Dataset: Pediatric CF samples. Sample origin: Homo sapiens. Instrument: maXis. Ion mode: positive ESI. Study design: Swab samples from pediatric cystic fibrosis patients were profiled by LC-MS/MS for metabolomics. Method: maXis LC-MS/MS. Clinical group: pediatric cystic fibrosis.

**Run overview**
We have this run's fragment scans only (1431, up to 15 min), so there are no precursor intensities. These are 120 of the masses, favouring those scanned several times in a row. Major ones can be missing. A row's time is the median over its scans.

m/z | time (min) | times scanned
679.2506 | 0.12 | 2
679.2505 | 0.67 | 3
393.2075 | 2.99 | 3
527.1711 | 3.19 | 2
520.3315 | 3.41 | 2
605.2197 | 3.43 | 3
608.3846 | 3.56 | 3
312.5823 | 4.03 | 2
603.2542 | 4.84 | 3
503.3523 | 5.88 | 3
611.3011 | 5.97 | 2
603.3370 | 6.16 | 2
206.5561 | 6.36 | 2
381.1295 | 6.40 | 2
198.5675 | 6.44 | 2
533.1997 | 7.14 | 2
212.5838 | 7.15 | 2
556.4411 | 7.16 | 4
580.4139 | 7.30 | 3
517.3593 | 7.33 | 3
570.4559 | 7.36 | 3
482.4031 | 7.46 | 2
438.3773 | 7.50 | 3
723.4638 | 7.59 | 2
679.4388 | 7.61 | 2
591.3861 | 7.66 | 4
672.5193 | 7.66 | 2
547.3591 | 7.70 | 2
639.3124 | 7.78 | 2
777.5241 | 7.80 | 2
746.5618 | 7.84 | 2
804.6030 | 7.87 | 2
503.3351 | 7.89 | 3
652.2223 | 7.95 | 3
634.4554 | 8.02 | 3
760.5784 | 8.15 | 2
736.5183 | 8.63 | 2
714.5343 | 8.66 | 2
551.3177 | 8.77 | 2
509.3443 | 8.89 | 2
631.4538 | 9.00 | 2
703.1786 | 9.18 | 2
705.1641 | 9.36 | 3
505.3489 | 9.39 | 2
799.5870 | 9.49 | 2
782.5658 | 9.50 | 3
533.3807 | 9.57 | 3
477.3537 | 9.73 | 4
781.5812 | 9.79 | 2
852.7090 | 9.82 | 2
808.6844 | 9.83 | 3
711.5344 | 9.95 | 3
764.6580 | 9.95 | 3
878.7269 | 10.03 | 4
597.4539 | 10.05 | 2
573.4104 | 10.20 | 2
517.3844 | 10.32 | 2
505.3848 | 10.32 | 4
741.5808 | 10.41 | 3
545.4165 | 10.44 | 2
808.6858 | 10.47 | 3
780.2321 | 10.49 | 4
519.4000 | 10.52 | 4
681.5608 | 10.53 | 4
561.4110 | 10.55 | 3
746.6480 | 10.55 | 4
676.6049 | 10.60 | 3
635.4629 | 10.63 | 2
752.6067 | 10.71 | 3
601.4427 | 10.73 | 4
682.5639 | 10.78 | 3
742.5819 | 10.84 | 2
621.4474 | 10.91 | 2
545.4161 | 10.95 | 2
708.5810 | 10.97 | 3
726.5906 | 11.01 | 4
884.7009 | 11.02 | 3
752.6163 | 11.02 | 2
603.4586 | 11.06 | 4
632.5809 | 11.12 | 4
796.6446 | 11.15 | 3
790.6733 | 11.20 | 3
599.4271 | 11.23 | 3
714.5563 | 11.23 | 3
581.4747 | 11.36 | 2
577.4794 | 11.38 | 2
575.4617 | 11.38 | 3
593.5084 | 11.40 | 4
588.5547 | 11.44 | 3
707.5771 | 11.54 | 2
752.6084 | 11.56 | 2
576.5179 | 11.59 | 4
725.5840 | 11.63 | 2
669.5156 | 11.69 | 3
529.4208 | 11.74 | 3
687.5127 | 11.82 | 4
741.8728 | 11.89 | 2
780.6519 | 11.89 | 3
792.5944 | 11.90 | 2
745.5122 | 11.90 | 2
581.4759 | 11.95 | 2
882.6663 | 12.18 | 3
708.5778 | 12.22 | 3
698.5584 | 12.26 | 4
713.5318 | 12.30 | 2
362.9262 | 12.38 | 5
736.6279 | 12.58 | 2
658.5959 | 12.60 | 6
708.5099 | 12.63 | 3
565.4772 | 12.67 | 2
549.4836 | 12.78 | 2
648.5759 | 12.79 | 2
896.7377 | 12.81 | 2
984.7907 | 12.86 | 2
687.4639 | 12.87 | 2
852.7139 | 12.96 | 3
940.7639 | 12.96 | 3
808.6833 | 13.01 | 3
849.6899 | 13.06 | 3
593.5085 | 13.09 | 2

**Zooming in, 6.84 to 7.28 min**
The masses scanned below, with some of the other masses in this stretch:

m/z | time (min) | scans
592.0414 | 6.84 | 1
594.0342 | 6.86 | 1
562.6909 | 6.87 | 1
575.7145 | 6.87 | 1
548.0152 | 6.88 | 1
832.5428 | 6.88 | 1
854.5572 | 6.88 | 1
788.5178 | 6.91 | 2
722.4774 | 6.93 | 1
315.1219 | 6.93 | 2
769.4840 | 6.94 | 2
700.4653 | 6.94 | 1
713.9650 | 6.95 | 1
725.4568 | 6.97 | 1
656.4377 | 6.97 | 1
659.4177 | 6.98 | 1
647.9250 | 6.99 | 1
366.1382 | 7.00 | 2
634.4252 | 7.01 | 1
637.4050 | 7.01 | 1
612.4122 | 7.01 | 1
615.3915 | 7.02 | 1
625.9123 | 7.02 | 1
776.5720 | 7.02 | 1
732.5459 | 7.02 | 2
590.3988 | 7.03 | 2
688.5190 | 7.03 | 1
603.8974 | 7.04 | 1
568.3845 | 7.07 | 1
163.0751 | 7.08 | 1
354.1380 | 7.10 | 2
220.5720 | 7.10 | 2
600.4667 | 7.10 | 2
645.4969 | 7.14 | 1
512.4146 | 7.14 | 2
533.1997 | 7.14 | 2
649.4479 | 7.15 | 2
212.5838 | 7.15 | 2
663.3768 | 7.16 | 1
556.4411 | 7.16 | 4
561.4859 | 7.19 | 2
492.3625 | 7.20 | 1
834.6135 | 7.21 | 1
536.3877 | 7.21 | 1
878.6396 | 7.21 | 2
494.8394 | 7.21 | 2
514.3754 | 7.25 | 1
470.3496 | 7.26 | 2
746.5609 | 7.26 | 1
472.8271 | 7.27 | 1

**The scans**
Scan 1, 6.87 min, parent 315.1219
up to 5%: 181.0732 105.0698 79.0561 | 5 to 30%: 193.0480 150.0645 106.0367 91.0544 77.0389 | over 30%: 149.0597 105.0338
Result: Likely Diethylene glycol dibenzoate, O=C(OCCOCCOC(=O)c1ccccc1)c1ccccc1 or a close isomer (C18H18O5, [M+H]+). (p = 0.81). Class: Benzene and substituted derivatives.
Assigned peaks: 193.0480 C10H9O4+ loss of C8H10O | 149.0597 C9H9O2+ loss of C9H10O3 | 105.0698 C8H9+ | 105.0338 C7H5O+ | 91.0544 C7H7+ | 77.0389 C6H5+
Candidates for C18H18O5 [M+H]+, with the chance of each: Diethylene glycol dibenzoate, O=C(OCCOCCOC(=O)c1ccccc1)c1ccccc1, p=0.35 | not listed, p=0.65

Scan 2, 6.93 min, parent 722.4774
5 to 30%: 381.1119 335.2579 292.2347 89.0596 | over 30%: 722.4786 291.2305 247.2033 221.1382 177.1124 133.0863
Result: Fragments with one fitting formula: 133.0863 C6H13O3+, 89.0596 C4H9O2+.

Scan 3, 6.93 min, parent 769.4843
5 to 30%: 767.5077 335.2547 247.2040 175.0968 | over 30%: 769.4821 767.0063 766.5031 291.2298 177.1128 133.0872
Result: No confident match or formula.

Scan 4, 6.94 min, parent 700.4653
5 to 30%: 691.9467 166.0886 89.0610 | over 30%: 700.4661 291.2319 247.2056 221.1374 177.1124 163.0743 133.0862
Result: Fragments with one fitting formula: 133.0862 C6H13O3+.

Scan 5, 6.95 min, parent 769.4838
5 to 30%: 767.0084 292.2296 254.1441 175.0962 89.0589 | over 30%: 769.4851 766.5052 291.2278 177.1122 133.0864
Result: Fragments with one fitting formula: 133.0864 C6H13O3+, 89.0589 C4H9O2+.

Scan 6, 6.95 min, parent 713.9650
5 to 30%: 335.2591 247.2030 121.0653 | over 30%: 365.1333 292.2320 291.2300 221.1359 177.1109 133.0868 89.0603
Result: Fragments with one fitting formula: 121.0653 C8H9O+, 89.0603 C4H9O2+.

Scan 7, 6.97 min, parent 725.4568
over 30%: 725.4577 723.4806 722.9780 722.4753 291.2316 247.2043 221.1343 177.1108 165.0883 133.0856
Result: Fragments with one fitting formula: 133.0856 C6H13O3+.

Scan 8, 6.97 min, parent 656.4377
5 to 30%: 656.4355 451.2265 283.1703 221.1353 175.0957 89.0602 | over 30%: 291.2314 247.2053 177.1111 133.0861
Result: Fragments with one fitting formula: 133.0861 C6H13O3+, 89.0602 C4H9O2+.

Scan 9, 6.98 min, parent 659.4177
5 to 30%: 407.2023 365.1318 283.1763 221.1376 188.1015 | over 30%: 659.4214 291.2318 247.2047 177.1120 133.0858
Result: Fragments with one fitting formula: 133.0858 C6H13O3+.

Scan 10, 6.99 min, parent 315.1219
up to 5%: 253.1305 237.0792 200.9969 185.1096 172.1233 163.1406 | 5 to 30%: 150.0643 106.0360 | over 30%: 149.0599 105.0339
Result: [M+H]+ of C18H18O5; best candidate, uncertain: Diethylene glycol dibenzoate, O=C(OCCOCCOC(=O)c1ccccc1)c1ccccc1. (p = 0.68). Class: Benzene and substituted derivatives. This scan alone may not settle the call.
Assigned peaks: 149.0599 C9H9O2+ loss of C9H10O3 | 105.0339 C7H5O+
Candidates for C18H18O5 [M+H]+, with the chance of each: Diethylene glycol dibenzoate, O=C(OCCOCCOC(=O)c1ccccc1)c1ccccc1, p=0.68 | not listed, p=0.32

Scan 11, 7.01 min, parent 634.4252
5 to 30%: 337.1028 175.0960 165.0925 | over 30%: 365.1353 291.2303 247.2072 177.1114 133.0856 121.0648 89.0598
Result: Fragments with one fitting formula: 133.0856 C6H13O3+, 121.0648 C8H9O+, 89.0598 C4H9O2+.

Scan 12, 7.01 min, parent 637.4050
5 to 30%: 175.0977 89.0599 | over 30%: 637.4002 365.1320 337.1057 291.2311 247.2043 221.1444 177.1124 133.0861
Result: Fragments with one fitting formula: 133.0861 C6H13O3+, 89.0599 C4H9O2+.

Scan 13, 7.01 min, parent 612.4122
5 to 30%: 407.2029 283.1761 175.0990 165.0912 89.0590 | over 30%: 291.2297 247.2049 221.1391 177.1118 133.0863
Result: Fragments with one fitting formula: 165.0912 C10H13O2+, 133.0863 C6H13O3+, 89.0590 C4H9O2+.

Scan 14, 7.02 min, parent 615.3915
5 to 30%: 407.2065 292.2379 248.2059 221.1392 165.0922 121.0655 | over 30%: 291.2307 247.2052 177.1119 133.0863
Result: Fragments with one fitting formula: 133.0863 C6H13O3+.

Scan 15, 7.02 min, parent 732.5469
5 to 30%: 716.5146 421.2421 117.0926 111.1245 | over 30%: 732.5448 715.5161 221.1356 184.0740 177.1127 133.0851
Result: Unknown.

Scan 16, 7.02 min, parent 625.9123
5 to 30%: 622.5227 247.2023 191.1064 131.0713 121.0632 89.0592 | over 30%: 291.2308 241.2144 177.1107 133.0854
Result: Fragments with one fitting formula: 89.0592 C4H9O2+.

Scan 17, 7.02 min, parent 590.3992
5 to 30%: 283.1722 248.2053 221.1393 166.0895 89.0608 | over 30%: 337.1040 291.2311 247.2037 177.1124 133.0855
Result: Candidate ion formulas, none certain: C29H56N3O9+, score 0.13.

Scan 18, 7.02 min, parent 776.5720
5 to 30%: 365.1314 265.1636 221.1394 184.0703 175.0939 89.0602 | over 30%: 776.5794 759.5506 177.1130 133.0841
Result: Fragments with one fitting formula: 89.0602 C4H9O2+.

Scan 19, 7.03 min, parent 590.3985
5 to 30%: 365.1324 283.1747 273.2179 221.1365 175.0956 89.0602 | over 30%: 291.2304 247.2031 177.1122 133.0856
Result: Fragments with one fitting formula: 133.0856 C6H13O3+, 89.0602 C4H9O2+.

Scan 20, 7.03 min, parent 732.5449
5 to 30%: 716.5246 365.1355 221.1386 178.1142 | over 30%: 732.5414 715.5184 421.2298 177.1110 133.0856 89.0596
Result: Ion C36H78NO13+, likely [M+NH4]+ of C36H74O13; structure open. (p = 0.77).
Assigned peaks: 732.5414 C36H78NO13+ precursor | 715.5184 C36H75O13+ loss of NH3 | 221.1386 C10H21O5+ | 177.1110 C8H17O4+ | 133.0856 C6H13O3+ | 89.0596 C4H9O2+
Candidates for C36H74O13 [M+NH4]+, with the chance of each: CCCCCCCCCCCCOCCOCCOCCOCCOCCOCCOCCOCCOCCOCCOCCOCCO, p=0.44 | not listed, p=0.56

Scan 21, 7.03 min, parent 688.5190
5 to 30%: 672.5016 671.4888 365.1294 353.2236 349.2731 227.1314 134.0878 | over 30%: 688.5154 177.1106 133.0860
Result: Ion C34H74NO12+, likely [M+NH4]+ of C34H70O12; structure open.

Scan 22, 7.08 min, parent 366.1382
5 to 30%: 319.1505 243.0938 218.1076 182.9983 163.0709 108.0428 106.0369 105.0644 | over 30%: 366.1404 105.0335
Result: The ion is C14H24NO10+. Possibly formed in the source. (p = 0.91).
Assigned peaks: 366.1404 C14H24NO10+ precursor | 105.0335 C7H5O+

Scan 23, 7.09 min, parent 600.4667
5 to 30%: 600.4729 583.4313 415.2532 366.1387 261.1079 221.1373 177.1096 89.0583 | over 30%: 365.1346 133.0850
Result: The ion is C30H66NO10+. Some main peaks are unassigned, so the spectrum may be mixed.

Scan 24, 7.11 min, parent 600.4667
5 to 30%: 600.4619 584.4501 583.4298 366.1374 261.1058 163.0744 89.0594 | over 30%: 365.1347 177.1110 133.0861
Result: The ion is C30H66NO10+. Some main peaks are unassigned, so the spectrum may be mixed.

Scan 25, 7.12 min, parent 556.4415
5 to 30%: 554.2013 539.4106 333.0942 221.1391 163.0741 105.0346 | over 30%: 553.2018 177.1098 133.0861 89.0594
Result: Ion C28H62NO9+, likely [M+NH4]+ of C28H58O9; structure open.

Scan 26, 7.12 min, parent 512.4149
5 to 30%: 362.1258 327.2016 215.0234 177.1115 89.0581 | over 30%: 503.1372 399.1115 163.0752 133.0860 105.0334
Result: Ion C26H58NO8+, likely [M+NH4]+ of C26H54O8; structure open.

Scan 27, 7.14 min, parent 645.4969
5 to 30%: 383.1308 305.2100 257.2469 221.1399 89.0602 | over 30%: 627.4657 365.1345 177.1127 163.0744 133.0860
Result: Fragments with one fitting formula: 133.0860 C6H13O3+, 89.0602 C4H9O2+.

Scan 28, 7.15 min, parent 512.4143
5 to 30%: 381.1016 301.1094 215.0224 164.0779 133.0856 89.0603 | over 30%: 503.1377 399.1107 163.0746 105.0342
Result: Tentative composition C26H58NO8+.

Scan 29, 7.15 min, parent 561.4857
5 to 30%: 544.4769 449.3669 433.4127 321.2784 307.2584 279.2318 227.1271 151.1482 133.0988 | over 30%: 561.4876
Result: The ion is C36H65O4+.

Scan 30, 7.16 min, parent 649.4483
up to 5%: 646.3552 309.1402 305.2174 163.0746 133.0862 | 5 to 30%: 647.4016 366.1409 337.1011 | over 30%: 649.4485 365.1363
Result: Fragments with one fitting formula: 133.0862 C6H13O3+.

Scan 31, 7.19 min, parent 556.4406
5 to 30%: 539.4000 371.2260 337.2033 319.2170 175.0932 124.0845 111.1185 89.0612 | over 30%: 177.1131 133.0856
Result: Ion C28H62NO9+, likely [M+NH4]+ of C28H58O9; structure open.

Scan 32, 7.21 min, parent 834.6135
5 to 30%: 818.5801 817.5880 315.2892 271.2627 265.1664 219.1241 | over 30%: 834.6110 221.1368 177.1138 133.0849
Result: Tentative composition C41H88NO15+. (p = 0.56).
Assigned peaks: 834.6110 C41H88NO15+ precursor | 818.5801 C40H84NO15+ loss of CH4 | 817.5880 C41H85O15+ loss of NH3 | 315.2892 C19H39O3+ | 271.2627 C17H35O2+ | 265.1664 C15H23NO3+• | 221.1368 C10H21O5+ | 219.1241 C13H17NO2+• | 177.1138 C11H15NO+• | 133.0849 C6H13O3+

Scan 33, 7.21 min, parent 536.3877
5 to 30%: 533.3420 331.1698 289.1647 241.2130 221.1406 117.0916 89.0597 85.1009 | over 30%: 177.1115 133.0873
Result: Fragments with one fitting formula: 89.0597 C4H9O2+, 85.1009 C6H13+.

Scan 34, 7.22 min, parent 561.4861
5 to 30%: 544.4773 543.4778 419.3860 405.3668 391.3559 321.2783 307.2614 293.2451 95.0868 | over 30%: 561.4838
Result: Tentative composition C36H65O4+. This scan alone may not settle the call. (p = 0.80).
Assigned peaks: 561.4838 C36H65O4+ precursor | 543.4778 C36H63O3+ loss of H2O | 419.3860 C28H51O2+ loss of C8H14O2 | 391.3559 C26H47O2+ loss of C10H18O2 | 321.2783 C21H37O2+ | 307.2614 C20H35O2+ | 293.2451 C19H33O2+

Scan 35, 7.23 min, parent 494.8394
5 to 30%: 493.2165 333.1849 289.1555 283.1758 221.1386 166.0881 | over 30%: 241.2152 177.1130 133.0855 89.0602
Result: Fragments with one fitting formula: 89.0602 C4H9O2+.

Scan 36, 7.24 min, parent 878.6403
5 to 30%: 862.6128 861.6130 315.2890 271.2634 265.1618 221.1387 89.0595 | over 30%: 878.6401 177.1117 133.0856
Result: Tentative composition C43H92NO16+. (p = 0.71).
Assigned peaks: 878.6401 C43H92NO16+ precursor | 861.6130 C43H89O16+ loss of NH3 | 315.2890 C19H39O3+ | 271.2634 C17H35O2+ | 221.1387 C10H21O5+ | 177.1117 C8H17O4+ | 133.0856 C6H13O3+ | 89.0595 C4H9O2+
Candidates for C43H88O16 [M+NH4]+, with the chance of each: CCCCCCCCCCCCCOCCOCCOCCOCCOCCOCCOCCOCCOCCOCCOCCOCCOCCOCCOCCO, p=0.42 | CC(C)CCCCCCCCCCOCCOCCOCCOCCOCCOCCOCCOCCOCCOCCOCCOCCOCCOCCOCCO, p=0.07 | not listed, p=0.51

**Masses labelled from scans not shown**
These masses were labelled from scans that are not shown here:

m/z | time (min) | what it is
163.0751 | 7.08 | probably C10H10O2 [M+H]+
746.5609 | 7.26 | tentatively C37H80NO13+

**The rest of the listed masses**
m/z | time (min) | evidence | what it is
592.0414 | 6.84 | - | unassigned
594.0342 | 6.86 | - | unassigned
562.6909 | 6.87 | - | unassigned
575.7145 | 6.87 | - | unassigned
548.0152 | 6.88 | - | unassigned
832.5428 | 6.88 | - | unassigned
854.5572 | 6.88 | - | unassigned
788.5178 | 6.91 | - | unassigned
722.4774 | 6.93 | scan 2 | unassigned
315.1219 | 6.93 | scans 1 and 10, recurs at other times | likely Diethylene glycol dibenzoate or an isomer, C18H18O5 [M+H]+, usually a lab contaminant (perhaps background, or a peak's tail)
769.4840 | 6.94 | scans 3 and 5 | unassigned
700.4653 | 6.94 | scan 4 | unassigned
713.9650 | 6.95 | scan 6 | unassigned
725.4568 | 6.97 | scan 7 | unassigned
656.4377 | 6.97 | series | likely an ethoxylated polymer, one of a series with steps of C2H4O
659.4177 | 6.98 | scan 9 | unassigned
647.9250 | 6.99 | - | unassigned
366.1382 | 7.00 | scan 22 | probably C14H24NO10+
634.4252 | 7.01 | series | likely an ethoxylated polymer, one of a series with steps of C2H4O
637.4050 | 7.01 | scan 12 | unassigned
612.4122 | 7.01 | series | likely an ethoxylated polymer, one of a series with steps of C2H4O
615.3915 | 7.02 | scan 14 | unassigned
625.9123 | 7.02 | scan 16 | unassigned
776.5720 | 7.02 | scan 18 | unassigned
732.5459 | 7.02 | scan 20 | probably C36H74O13 [M+NH4]+
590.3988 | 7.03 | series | likely an ethoxylated polymer, one of a series with steps of C2H4O
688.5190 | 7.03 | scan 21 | probably C34H70O12 [M+NH4]+
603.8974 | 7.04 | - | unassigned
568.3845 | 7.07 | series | likely an ethoxylated polymer, one of a series with steps of C2H4O
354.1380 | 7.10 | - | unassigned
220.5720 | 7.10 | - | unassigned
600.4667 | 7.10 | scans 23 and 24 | probably C30H66NO10+ (the spectrum may be mixed)
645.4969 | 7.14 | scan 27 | unassigned
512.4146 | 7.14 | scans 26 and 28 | probably C26H54O8 [M+NH4]+
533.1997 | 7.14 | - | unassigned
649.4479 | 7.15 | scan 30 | unassigned
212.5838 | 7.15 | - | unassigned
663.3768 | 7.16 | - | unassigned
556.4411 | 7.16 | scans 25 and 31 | probably C28H58O9 [M+NH4]+
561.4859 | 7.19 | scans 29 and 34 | probably C36H65O4+
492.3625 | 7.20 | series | likely an ethoxylated polymer, one of a series with steps of C2H4O
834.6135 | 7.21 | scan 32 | tentatively C41H88NO15+
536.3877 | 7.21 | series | likely an ethoxylated polymer, one of a series with steps of C2H4O
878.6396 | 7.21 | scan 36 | tentatively C43H92NO16+
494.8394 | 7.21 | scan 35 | unassigned
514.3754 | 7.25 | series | likely an ethoxylated polymer, one of a series with steps of C2H4O
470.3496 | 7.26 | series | likely an ethoxylated polymer, one of a series with steps of C2H4O
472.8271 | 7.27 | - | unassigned